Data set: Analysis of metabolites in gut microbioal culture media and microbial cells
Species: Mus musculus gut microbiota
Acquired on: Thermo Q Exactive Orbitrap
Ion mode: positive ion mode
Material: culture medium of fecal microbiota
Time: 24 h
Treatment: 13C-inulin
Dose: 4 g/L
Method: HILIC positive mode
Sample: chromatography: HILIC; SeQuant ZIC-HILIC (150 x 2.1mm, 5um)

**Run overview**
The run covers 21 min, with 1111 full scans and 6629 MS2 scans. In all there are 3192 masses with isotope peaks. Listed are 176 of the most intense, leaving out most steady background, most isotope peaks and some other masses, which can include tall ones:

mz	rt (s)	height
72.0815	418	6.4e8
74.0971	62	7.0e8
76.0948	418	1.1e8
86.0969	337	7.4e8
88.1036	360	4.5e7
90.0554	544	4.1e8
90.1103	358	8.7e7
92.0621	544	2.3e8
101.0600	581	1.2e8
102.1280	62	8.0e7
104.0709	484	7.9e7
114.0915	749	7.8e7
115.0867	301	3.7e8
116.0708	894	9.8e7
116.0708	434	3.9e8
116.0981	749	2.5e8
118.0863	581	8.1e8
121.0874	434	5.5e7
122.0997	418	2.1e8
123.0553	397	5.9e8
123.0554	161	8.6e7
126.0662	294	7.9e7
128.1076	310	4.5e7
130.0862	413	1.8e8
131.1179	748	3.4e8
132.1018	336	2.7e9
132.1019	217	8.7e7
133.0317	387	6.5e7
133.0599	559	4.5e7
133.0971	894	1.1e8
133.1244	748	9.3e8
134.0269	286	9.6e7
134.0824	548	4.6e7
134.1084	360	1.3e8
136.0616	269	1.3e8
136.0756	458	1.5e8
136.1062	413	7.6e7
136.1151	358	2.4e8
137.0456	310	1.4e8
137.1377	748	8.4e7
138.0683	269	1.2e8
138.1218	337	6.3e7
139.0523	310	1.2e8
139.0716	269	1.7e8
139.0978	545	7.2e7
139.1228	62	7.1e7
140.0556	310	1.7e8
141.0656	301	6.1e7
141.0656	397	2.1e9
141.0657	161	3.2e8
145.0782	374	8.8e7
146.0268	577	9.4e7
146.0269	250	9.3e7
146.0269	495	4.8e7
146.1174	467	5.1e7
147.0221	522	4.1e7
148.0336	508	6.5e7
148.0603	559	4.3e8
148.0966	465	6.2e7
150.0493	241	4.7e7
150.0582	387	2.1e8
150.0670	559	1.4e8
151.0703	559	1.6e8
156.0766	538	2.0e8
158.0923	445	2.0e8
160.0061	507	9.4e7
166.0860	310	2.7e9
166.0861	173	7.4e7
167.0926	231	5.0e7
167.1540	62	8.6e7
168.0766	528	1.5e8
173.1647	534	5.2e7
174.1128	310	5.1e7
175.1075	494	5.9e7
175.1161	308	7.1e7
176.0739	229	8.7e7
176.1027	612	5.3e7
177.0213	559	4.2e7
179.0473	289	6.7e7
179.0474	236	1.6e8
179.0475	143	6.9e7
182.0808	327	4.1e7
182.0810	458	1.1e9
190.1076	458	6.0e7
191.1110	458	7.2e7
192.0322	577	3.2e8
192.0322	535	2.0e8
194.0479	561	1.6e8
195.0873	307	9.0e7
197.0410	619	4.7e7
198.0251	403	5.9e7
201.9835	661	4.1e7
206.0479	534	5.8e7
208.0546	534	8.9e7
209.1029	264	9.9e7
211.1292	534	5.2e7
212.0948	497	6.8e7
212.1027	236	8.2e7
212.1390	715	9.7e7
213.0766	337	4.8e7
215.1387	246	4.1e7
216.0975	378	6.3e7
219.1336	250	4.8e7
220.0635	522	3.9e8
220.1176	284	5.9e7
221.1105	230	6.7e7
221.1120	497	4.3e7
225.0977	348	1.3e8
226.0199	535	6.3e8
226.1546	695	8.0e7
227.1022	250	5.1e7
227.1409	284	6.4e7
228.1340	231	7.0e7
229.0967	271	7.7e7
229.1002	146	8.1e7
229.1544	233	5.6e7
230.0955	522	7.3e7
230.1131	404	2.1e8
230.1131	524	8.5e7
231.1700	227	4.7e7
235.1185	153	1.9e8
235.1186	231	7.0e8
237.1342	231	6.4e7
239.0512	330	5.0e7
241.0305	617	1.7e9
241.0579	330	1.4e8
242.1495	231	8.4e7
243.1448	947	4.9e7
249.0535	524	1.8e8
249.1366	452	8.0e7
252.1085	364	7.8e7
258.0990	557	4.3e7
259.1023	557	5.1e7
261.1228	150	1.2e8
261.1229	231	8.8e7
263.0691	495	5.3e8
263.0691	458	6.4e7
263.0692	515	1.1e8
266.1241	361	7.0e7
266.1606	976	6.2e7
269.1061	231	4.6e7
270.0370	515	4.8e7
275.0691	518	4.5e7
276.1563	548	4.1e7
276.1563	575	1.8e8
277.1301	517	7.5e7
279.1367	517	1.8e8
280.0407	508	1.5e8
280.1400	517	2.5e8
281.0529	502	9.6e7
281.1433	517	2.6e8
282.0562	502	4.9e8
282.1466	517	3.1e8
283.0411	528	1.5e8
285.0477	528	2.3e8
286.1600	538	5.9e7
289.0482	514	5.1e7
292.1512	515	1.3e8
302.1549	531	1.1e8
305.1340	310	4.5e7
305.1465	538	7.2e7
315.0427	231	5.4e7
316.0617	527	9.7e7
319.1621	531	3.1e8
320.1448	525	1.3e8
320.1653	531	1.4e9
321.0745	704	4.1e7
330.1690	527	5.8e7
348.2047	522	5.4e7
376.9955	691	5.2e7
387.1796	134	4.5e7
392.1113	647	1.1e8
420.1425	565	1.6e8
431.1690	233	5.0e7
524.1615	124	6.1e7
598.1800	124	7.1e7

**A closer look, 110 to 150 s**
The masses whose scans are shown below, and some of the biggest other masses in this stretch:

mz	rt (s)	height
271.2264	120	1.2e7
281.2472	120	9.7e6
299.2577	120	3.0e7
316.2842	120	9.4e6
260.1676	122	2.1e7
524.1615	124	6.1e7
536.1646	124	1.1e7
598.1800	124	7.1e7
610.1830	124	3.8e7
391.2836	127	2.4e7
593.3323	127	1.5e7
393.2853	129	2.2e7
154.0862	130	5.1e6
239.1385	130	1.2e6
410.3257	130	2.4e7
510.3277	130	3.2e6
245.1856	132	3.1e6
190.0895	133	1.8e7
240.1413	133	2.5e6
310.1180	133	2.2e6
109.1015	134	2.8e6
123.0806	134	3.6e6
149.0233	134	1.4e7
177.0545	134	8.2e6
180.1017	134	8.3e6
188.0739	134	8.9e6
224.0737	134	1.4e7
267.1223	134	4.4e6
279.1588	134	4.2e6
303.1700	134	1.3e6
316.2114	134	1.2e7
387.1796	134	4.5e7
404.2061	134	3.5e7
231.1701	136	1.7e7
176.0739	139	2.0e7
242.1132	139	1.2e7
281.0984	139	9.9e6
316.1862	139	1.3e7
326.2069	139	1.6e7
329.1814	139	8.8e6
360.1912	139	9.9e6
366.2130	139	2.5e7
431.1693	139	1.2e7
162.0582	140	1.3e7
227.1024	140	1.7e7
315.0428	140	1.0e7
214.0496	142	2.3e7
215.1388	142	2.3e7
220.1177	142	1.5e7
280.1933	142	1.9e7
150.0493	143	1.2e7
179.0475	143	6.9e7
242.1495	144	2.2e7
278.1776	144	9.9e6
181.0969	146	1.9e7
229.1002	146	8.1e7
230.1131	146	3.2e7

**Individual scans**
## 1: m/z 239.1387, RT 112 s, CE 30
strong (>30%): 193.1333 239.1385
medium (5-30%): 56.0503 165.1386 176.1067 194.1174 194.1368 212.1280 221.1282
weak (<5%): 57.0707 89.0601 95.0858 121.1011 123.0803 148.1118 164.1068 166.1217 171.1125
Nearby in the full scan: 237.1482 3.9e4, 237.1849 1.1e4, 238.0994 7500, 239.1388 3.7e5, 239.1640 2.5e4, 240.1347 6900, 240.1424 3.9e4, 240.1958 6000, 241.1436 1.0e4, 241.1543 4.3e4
Ion formula C12H19N2O3+; adduct and structure open.
Peaks:
56.0503 C3H6N+
165.1386 C10H17N2+ loss of C2H2O3
176.1067 C11H14NO+ loss of CH5NO2
193.1333 C11H17N2O+ loss of CH2O2
194.1174 C11H16NO2+ loss of CH3NO
212.1280 C11H18NO3+ loss of HCN
221.1282 C12H17N2O2+ loss of H2O
239.1385 precursor

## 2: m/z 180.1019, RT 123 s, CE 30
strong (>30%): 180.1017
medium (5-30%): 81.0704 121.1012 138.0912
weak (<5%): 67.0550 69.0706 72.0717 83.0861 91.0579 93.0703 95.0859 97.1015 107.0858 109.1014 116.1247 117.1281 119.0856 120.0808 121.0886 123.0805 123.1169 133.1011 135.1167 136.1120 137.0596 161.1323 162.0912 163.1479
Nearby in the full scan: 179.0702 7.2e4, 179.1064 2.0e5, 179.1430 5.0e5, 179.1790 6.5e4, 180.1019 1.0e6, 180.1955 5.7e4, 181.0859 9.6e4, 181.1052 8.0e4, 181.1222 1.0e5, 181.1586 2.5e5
Ion formula C10H14NO2+; adduct and structure open.
Peaks:
67.0550 C5H7+
69.0706 C5H9+
81.0704 C6H9+ loss of C4H5NO2
83.0861 C6H11+ loss of C4H3NO2
93.0703 C7H9+ loss of C3H5NO2
95.0859 C7H11+ loss of C3H3NO2
97.1015 C7H13+ loss of C3HNO2
107.0858 C8H11+ loss of C2H3NO2
109.1014 C8H13+ loss of C2HNO2
119.0856 C9H11+ loss of CH3NO2
120.0808 C8H10N+ loss of C2H4O2
121.0886 C8H11N+•
121.1012 C9H13+ loss of CHNO2
123.0805 C8H11O+ loss of C2H3NO
136.1120 C9H14N+ loss of CO2
137.0596 C8H9O2+ loss of C2H5N
138.0912 C8H12NO+ loss of C2H2O
162.0912 C10H12NO+ loss of H2O
180.1017 precursor

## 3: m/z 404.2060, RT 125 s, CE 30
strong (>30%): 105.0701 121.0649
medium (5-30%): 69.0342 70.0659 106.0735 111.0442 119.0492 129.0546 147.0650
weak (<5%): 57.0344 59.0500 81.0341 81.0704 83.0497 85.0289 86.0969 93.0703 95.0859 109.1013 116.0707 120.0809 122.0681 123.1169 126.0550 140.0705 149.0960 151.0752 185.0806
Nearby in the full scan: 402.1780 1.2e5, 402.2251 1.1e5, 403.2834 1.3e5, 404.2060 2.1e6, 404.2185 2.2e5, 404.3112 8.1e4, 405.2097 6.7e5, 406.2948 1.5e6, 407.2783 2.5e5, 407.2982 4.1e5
C22H30NO6+; most likely C22H26O6 as [M+NH4]+. No structure assigned.
Structure candidates for C22H26O6 [M+NH4]+, most likely first:
0.47 Cc1ccc(C2OC3COC(c4ccc(C)cc4)OC3C(C(O)CO)O2)cc1
0.09 Cc1ccc(C2OCC(C(O)C(O)C3COC(c4ccc(C)cc4)O3)O2)cc1
0.04 Cc1ccccc1C1OC2COC(c3ccccc3C)OC2C(C(O)CO)O1
0.03 Cc1ccc(C2OCC(C3OC(c4ccc(C)cc4)OC3C(O)CO)O2)cc1
0.37 not listed
Peaks:
69.0342 C4H5O+
83.0497 C5H7O+
105.0701 C8H9+
111.0442 C6H7O2+
119.0492 C8H7O+
121.0649 C8H9O+
129.0546 C6H9O3+
147.0650 C6H11O4+

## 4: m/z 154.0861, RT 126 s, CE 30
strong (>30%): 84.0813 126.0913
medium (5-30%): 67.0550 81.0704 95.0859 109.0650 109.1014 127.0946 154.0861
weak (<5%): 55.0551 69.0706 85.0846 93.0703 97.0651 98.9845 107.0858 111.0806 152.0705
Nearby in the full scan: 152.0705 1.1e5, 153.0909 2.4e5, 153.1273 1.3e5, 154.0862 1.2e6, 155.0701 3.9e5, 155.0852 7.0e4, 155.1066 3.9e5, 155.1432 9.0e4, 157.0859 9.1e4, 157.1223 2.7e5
Ion formula C8H12NO2+; adduct and structure open.
Peaks:
67.0550 C5H7+ loss of C3H5NO2
81.0704 C6H9+ loss of C2H3NO2
84.0813 C5H10N+ loss of C3H2O2
95.0859 C7H11+ loss of CHNO2
109.0650 C7H9O+ loss of CH3NO
111.0806 C7H11O+ loss of HNCO
126.0913 C7H12NO+ loss of CO
154.0861 precursor

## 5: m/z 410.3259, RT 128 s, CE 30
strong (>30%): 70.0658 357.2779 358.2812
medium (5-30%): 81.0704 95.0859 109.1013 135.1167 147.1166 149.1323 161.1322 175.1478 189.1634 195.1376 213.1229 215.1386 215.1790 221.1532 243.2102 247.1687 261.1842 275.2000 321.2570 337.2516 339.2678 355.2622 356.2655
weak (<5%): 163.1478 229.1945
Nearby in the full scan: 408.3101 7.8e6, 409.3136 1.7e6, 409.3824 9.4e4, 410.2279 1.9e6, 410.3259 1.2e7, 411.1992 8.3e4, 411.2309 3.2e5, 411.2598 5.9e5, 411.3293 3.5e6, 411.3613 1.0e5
Ion formula C24H44NO4+; adduct and structure open. Class: Steroids and steroid derivatives.
Peaks:
81.0704 C6H9+
95.0859 C7H11+
109.1013 C8H13+
135.1167 C10H15+
147.1166 C11H15+
149.1323 C11H17+
161.1322 C12H17+
163.1478 C12H19+
175.1478 C13H19+
189.1634 C14H21+
195.1376 C12H19O2+
215.1790 C16H23+
221.1532 C14H21O2+
321.2570 C24H33+
339.2678 C24H35O+
357.2779 C24H37O2+ loss of 2 H2O + NH3

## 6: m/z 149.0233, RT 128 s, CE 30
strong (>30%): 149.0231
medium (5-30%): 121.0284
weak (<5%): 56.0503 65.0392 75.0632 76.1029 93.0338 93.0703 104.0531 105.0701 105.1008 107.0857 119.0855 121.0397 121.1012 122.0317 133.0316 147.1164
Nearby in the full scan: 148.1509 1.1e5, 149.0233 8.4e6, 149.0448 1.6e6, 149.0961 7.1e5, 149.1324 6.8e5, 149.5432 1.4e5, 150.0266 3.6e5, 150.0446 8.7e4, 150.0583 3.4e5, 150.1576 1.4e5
Ion formula C8H5O3+; adduct and structure open.
Peaks:
65.0392 C5H5+ loss of C3O3
93.0338 C6H5O+ loss of C2O2
121.0284 C7H5O2+ loss of CO
149.0231 precursor

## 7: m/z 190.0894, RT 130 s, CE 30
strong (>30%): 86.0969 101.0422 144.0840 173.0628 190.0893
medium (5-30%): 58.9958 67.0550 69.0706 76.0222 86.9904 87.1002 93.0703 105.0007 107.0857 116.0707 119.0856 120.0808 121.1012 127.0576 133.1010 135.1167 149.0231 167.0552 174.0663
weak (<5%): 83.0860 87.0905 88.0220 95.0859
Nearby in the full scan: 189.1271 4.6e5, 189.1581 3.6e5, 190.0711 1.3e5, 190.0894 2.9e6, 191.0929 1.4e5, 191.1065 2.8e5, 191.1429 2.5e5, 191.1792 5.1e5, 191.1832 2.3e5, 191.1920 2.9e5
C8H16NO2S+; most likely C8H15NO2S as [M+H]+. No structure assigned. Class: Carboxylic acids and derivatives.
Structure candidates for C8H15NO2S [M+H]+, most likely first:
0.18 2-(2-methylpropyl)-1,3-thiazolidine-4-carboxylic acid, CC(C)CC1NC(C(=O)O)CS1
0.17 2-butyl-1,3-thiazolidine-4-carboxylic acid, CCCCC1NC(C(=O)O)CS1
0.03 2-butan-2-yl-1,3-thiazolidine-4-carboxylic acid, CCC(C)C1NC(C(=O)O)CS1
0.62 not listed
Peaks:
58.9958 C2H3S+
67.0550 C5H7+
69.0706 C5H9+
76.0222 C2H6NS+
86.0969 C5H12N+
86.9904 C3H3OS+
88.0220 C3H6NS+
93.0703 C7H9+
95.0859 C7H11+ loss of CH5NO2S
101.0422 C5H9S+ loss of C3H7NO2
105.0007 C3H5O2S+ loss of C5H11N
107.0857 C8H11+
116.0707 C5H10NO2+ loss of C3H6S
120.0808 C8H10N+
127.0576 C7H11S+ loss of CH5NO2
144.0840 C7H14NS+ loss of CH2O2
173.0628 C8H13O2S+ loss of NH3
190.0893 precursor

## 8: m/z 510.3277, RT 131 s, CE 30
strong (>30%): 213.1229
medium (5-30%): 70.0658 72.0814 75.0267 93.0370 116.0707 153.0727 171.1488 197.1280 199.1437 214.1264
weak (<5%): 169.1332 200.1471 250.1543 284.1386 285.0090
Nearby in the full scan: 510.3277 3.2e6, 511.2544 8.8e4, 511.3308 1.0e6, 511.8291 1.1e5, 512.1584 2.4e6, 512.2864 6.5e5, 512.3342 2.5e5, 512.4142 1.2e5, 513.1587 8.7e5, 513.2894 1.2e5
Tentatively CC(C)C(N)C(=O)NC(C(=O)NC(C(=O)N1CCCC1C(=O)N1CCCC1C(=O)O)C(C)C)C(C)C or a related isomer (C25H43N5O6, [M+H]+). Class: Polypeptides.
Structure candidates for C25H43N5O6 [M+H]+, most likely first:
0.50 CC(C)C(N)C(=O)NC(C(=O)NC(C(=O)N1CCCC1C(=O)N1CCCC1C(=O)O)C(C)C)C(C)C
0.50 not listed
Peaks:
70.0658 C4H8N+
72.0814 C4H10N+
116.0707 C5H10NO2+
171.1488 C9H19N2O+
197.1280 C10H17N2O2+
199.1437 C10H19N2O2+
213.1229 C10H17N2O3+
250.1543 C13H20N3O2+

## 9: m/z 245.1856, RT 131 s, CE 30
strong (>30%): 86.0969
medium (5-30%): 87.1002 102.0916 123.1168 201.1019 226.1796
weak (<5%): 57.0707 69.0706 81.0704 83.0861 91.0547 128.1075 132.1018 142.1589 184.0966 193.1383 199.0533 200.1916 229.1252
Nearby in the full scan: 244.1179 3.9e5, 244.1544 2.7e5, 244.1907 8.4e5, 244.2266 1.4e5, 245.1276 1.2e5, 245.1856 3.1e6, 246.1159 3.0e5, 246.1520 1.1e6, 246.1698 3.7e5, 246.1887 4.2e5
C12H25N2O3+; most likely C12H24N2O3 as [M+H]+. No structure assigned. Class: Carboxylic acids and derivatives.
Structure candidates for C12H24N2O3 [M+H]+, most likely first:
0.10 Leucylleucine, CC(C)CC(N)C(=O)NC(CC(C)C)C(=O)O
0.08 H-Leu-Ile-OH, CCC(C)C(NC(=O)C(N)CC(C)C)C(=O)O
0.82 not listed
Peaks:
81.0704 C6H9+
86.0969 C5H12N+
102.0916 C5H12NO+
123.1168 C9H15+
132.1018 C6H14NO2+
142.1589 C9H20N+

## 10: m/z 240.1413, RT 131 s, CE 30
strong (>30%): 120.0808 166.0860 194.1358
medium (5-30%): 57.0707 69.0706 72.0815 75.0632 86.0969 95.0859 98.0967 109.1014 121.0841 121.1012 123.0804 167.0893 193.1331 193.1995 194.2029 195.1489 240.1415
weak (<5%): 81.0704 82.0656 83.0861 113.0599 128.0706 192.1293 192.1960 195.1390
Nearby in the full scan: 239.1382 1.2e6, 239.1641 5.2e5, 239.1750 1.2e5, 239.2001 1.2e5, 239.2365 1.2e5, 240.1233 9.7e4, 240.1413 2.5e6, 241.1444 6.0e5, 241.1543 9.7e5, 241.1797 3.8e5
Neutral losses: CH2O2 to 194.1358. By mass alone: 123.0804 C8H11O+, 121.1012 C9H13+, 120.0808 C8H10N+, 109.1014 C8H13+, 98.0967 C6H12N+, 95.0859 C7H11+, 86.0969 C5H12N+, 72.0815 C4H10N+, 69.0706 C5H9+. Often a marker: 120.0808 (phenylalanine immonium); isomers are possible.

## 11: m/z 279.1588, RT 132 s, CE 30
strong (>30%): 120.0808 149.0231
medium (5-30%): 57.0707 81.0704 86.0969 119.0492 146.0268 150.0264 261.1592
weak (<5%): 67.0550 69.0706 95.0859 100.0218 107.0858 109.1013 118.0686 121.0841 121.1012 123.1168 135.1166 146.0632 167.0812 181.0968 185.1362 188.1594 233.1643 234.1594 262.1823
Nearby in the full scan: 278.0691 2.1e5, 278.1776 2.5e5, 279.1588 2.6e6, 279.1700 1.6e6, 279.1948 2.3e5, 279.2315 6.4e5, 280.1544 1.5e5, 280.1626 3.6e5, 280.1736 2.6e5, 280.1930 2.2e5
By mass alone: 120.0808 C8H10N+, 86.0969 C5H12N+, 81.0704 C6H9+. Often a marker: 120.0808 (phenylalanine immonium), 86.0969 (leucine or isoleucine immonium); isomers are possible. The spectrum may be mixed.

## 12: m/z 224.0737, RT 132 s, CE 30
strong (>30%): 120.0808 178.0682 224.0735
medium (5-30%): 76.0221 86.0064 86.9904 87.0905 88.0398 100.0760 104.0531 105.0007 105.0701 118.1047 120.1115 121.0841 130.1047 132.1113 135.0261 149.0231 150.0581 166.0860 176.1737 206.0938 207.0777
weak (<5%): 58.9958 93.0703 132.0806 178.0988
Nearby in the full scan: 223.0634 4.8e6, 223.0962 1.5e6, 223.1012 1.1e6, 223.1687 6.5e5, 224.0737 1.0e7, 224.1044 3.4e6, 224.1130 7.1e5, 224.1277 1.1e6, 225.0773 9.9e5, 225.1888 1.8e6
C11H14NO2S+; most likely C11H13NO2S as [M+H]+. No structure assigned. Class: Carboxylic acids and derivatives.
Structure candidates for C11H13NO2S [M+H]+, most likely first:
0.12 2-(4-methylphenyl)-1,3-thiazolidine-4-carboxylic acid, Cc1ccc(C2NC(C(=O)O)CS2)cc1
0.88 not listed
Peaks:
58.9958 C2H3S+
76.0221 C2H6NS+
86.0064 C3H4NS+
86.9904 C3H3OS+
88.0398 C3H6NO2+
93.0703 C7H9+
100.0760 C5H10NO+
104.0531 C4H10NS+
105.0007 C3H5O2S+
105.0701 C8H9+
120.0808 C8H10N+
132.0806 C9H10N+ loss of C2H4O2S
135.0261 C8H7S+ loss of C3H7NO2
166.0860 C9H12NO2+ loss of C2H2S
178.0682 C10H12NS+ loss of CH2O2
224.0735 precursor

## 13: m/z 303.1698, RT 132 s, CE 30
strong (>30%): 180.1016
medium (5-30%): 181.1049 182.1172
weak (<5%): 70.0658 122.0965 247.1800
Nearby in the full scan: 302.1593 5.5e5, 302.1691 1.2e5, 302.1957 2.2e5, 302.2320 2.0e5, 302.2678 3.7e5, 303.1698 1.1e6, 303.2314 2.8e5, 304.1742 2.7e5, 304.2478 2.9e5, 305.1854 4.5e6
Ion formula probably C17H23N2O3+. This spectrum alone may not be enough to confirm it.
Structure candidates for C17H22N2O3 [M+H]+, most likely first:
0.15 CCC1=C(C)C(=O)NC1=Cc1[nH]c(C)c(CCC(=O)O)c1C
0.03 CCC1=C(CC)C(=Cc2[nH]cc(CCC(=O)O)c2C)NC1=O
0.82 not listed
Peaks:
180.1016 C10H14NO2+
182.1172 C10H16NO2+

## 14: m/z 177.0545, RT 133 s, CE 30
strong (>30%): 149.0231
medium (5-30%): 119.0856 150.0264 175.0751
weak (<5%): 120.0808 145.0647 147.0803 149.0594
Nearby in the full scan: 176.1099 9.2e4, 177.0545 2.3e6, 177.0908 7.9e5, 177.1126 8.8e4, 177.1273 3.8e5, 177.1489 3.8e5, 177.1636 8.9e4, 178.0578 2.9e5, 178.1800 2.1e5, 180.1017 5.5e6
Ion formula C10H9O3+; adduct and structure open.
Structure candidates for C10H10O4 [M+H-H2O]+, most likely first:
0.35 Monoethyl phthalate, CCOC(=O)c1ccccc1C(=O)O
0.65 not listed
Peaks:
149.0231 C8H5O3+ loss of C2H4

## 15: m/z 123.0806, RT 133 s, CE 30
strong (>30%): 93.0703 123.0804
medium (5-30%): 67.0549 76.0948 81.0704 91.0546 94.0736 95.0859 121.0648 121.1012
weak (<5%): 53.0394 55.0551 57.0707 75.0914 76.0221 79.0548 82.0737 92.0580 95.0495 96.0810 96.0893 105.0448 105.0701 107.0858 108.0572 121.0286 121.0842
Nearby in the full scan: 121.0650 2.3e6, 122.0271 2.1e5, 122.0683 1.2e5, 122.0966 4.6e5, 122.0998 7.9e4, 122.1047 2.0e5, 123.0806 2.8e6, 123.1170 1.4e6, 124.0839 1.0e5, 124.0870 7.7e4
Comes out with scan 2, which has this ion among its fragments, so it may be a piece formed before the scan. Without that clue: Ion formula C8H11O+; adduct and structure open.
Peaks:
53.0394 C4H5+ loss of C4H6O
55.0551 C4H7+ loss of C4H4O
57.0707 C4H9+ loss of C4H2O
67.0549 C5H7+ loss of C3H4O
79.0548 C6H7+ loss of C2H4O
81.0704 C6H9+ loss of C2H2O
91.0546 C7H7+ loss of CH4O
93.0703 C7H9+ loss of CH2O
95.0495 C6H7O+ loss of C2H4
95.0859 C7H11+ loss of CO
105.0701 C8H9+ loss of H2O
123.0804 precursor

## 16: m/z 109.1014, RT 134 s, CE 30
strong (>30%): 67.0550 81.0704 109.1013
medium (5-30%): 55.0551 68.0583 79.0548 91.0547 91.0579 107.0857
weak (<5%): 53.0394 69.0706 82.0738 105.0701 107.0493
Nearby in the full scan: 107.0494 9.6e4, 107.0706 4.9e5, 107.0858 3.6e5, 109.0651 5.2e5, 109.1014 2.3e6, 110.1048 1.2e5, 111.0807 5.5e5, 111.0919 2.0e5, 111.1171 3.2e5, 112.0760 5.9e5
Comes out with scan 2, which has this ion among its fragments, so it may be a piece broken off in the ion source. From this scan alone: Ion formula C8H13+; adduct and structure open. Possibly formed in the source.
Peaks:
55.0551 C4H7+ loss of C4H6
67.0550 C5H7+ loss of C3H6
69.0706 C5H9+ loss of C3H4
79.0548 C6H7+ loss of C2H6
81.0704 C6H9+ loss of C2H4
109.1013 precursor

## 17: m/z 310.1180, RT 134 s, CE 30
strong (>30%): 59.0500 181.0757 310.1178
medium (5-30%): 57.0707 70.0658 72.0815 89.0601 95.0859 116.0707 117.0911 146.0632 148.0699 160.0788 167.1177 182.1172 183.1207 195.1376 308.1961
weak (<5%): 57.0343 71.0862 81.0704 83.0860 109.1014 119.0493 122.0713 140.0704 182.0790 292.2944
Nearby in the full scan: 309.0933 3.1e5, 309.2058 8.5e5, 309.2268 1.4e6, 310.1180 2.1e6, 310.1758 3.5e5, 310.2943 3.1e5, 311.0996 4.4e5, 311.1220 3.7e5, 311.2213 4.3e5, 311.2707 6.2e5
Neutral losses: C5H7NO3 to 181.0757. By mass alone: 140.0704 C7H10NO2+, 122.0713 C6H8N3+, 117.0911 C6H13O2+, 116.0707 C5H10NO2+, 109.1014 C8H13+, 95.0859 C7H11+, 89.0601 C4H9O2+, 83.0860 C6H11+, 81.0704 C6H9+, 72.0815 C4H10N+, 71.0862 C5H11+, 70.0658 C4H8N+. Often a marker: 89.0601 (polyethylene glycol unit); isomers are possible.

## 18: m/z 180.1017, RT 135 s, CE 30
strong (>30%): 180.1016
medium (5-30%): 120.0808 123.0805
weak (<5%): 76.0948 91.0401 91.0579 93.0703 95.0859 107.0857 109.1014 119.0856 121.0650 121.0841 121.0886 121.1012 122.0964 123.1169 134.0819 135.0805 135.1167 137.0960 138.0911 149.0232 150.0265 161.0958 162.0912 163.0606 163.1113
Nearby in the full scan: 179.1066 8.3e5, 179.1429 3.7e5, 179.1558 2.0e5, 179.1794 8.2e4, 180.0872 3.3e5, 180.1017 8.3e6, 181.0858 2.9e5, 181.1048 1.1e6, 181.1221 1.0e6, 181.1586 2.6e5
Ion formula C10H14NO2+; adduct and structure open.
Peaks:
93.0703 C7H9+ loss of C3H5NO2
95.0859 C7H11+ loss of C3H3NO2
107.0857 C8H11+ loss of C2H3NO2
109.1014 C8H13+ loss of C2HNO2
119.0856 C9H11+ loss of CH3NO2
120.0808 C8H10N+ loss of C2H4O2
121.0650 C8H9O+ loss of C2H5NO
121.0886 C8H11N+•
121.1012 C9H13+ loss of CHNO2
122.0964 C8H12N+ loss of C2H2O2
123.0805 C8H11O+ loss of C2H3NO
135.0805 C9H11O+ loss of CH3NO
137.0960 C9H13O+ loss of HNCO
138.0911 C8H12NO+ loss of C2H2O
162.0912 C10H12NO+ loss of H2O
180.1016 precursor

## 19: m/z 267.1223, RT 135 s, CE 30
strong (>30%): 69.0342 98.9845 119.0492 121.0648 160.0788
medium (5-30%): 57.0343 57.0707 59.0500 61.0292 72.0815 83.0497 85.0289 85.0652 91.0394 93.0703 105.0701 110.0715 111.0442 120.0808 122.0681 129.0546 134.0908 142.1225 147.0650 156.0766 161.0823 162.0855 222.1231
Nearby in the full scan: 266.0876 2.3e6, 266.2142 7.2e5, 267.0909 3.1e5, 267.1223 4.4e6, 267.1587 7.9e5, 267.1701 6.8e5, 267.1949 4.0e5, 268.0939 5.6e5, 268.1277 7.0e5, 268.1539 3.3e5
Neutral losses: C6H10O4 to 121.0648. By mass alone: 129.0546 C6H9O3+, 121.0648 C8H9O+, 120.0808 C8H10N+, 111.0442 C6H7O2+, 110.0715 C5H8N3+, 105.0701 C8H9+, 93.0703 C7H9+, 91.0394 C3H7O3+, 85.0652 C5H9O+, 85.0289 C4H5O2+, 83.0497 C5H7O+, 72.0815 C4H10N+, 69.0342 C4H5O+. Often a marker: 120.0808 (phenylalanine immonium), 110.0715 (histidine immonium); isomers are possible.

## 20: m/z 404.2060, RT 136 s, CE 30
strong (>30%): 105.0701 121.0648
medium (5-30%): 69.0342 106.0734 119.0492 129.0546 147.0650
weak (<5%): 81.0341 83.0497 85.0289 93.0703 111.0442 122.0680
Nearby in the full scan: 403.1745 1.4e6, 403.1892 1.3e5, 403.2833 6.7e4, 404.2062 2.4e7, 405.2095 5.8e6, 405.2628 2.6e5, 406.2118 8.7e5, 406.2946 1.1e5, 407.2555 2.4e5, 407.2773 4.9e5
Ion formula C22H30NO6+; adduct and structure open.
Peaks:
69.0342 C4H5O+
105.0701 C8H9+
111.0442 C6H7O2+
119.0492 C8H7O+
121.0648 C8H9O+
129.0546 C6H9O3+
147.0650 C6H11O4+

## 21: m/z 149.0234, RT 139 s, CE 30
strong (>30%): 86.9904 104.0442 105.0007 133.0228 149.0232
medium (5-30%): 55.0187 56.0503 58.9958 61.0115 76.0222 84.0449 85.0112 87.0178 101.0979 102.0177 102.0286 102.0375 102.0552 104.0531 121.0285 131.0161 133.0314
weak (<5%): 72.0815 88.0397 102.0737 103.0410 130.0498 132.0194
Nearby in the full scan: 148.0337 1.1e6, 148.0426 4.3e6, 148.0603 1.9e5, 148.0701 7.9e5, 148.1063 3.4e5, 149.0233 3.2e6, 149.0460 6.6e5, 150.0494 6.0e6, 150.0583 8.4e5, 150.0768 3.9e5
Ion formula probably C8H5O3+. A better scan would help confirm this. Some main peaks are unassigned, so the spectrum may be mixed.

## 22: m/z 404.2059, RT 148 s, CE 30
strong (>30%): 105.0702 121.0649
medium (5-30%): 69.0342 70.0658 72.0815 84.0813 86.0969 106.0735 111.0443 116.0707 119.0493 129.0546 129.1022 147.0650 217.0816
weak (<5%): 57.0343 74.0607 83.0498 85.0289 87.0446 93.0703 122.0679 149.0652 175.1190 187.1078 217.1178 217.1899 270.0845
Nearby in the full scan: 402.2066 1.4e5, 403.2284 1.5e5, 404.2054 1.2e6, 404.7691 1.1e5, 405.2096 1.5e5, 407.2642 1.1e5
C22H30NO6+; most likely C22H26O6 as [M+NH4]+. No structure assigned.
Structure candidates for C22H26O6 [M+NH4]+, most likely first:
0.47 Cc1ccc(C2OC3COC(c4ccc(C)cc4)OC3C(C(O)CO)O2)cc1
0.09 Cc1ccc(C2OCC(C(O)C(O)C3COC(c4ccc(C)cc4)O3)O2)cc1
0.04 Cc1ccccc1C1OC2COC(c3ccccc3C)OC2C(C(O)CO)O1
0.03 Cc1ccc(C2OCC(C3OC(c4ccc(C)cc4)OC3C(O)CO)O2)cc1
0.37 not listed
Peaks:
69.0342 C4H5O+
105.0702 C8H9+
111.0443 C6H7O2+
119.0493 C8H7O+
121.0649 C8H9O+
129.0546 C6H9O3+
147.0650 C6H11O4+

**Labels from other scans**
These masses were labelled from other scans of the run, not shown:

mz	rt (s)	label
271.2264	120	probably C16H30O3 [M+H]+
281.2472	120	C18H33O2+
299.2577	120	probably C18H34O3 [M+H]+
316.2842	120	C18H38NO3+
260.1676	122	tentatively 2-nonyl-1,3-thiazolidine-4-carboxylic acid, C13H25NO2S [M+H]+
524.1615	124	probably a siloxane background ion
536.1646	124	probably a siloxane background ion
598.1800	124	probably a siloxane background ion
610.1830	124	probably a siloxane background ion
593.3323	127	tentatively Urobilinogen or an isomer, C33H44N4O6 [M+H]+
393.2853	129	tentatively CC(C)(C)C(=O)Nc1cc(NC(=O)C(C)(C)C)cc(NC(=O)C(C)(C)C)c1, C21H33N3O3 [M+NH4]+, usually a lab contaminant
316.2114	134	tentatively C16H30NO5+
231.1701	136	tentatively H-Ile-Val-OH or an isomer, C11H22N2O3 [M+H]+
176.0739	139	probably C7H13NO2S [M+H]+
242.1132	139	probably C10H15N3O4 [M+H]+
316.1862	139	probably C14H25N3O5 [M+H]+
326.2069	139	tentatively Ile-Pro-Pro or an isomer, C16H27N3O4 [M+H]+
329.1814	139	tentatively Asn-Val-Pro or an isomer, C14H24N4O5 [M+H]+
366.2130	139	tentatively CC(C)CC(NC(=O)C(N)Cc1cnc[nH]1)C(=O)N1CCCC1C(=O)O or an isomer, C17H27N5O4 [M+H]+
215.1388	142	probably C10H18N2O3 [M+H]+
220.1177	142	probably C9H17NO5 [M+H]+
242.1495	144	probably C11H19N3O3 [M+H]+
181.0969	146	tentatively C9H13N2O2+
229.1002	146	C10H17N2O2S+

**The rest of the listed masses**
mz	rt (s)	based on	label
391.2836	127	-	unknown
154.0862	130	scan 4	C8H12NO2+
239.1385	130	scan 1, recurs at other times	C12H19N2O3+ (perhaps background, or a peak's tail)
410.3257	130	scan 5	C24H44NO4+
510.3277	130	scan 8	tentatively CC(C)C(N)C(=O)NC(C(=O)NC(C(=O)N1CCCC1C(=O)N1CCCC1C(=O)O)C(C)C)C(C)C or an isomer, C25H43N5O6 [M+H]+
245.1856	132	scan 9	probably C12H24N2O3 [M+H]+
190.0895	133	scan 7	probably C8H15NO2S [M+H]+
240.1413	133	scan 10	unknown
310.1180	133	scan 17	unknown
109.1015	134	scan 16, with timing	C8H13+, probably an in-source fragment of the molecule that gives 180.1017 (C10H14NO2+)
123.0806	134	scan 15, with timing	C8H11O+, probably an in-source fragment of the molecule that gives 180.1017 (C10H14NO2+)
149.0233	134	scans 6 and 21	C8H5O3+
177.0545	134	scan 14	C10H9O3+
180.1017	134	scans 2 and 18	C10H14NO2+
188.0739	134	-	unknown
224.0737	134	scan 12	probably C11H13NO2S [M+H]+
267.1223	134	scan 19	unknown
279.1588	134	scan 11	unknown
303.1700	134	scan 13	tentatively C17H23N2O3+
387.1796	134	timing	probably [M+H]+ of the molecule that gives 404.2061 (C22H26O6)
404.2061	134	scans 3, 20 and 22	probably C22H26O6 [M+NH4]+
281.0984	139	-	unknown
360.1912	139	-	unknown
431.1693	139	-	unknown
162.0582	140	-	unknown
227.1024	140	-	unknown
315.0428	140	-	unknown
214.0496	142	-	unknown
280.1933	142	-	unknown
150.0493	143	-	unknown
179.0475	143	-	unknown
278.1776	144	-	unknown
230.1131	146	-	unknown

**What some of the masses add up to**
- At 134 s, 2 masses probably come from one molecule, C22H26O6: 404.2061 [M+NH4]+ and 387.1796 [M+H]+.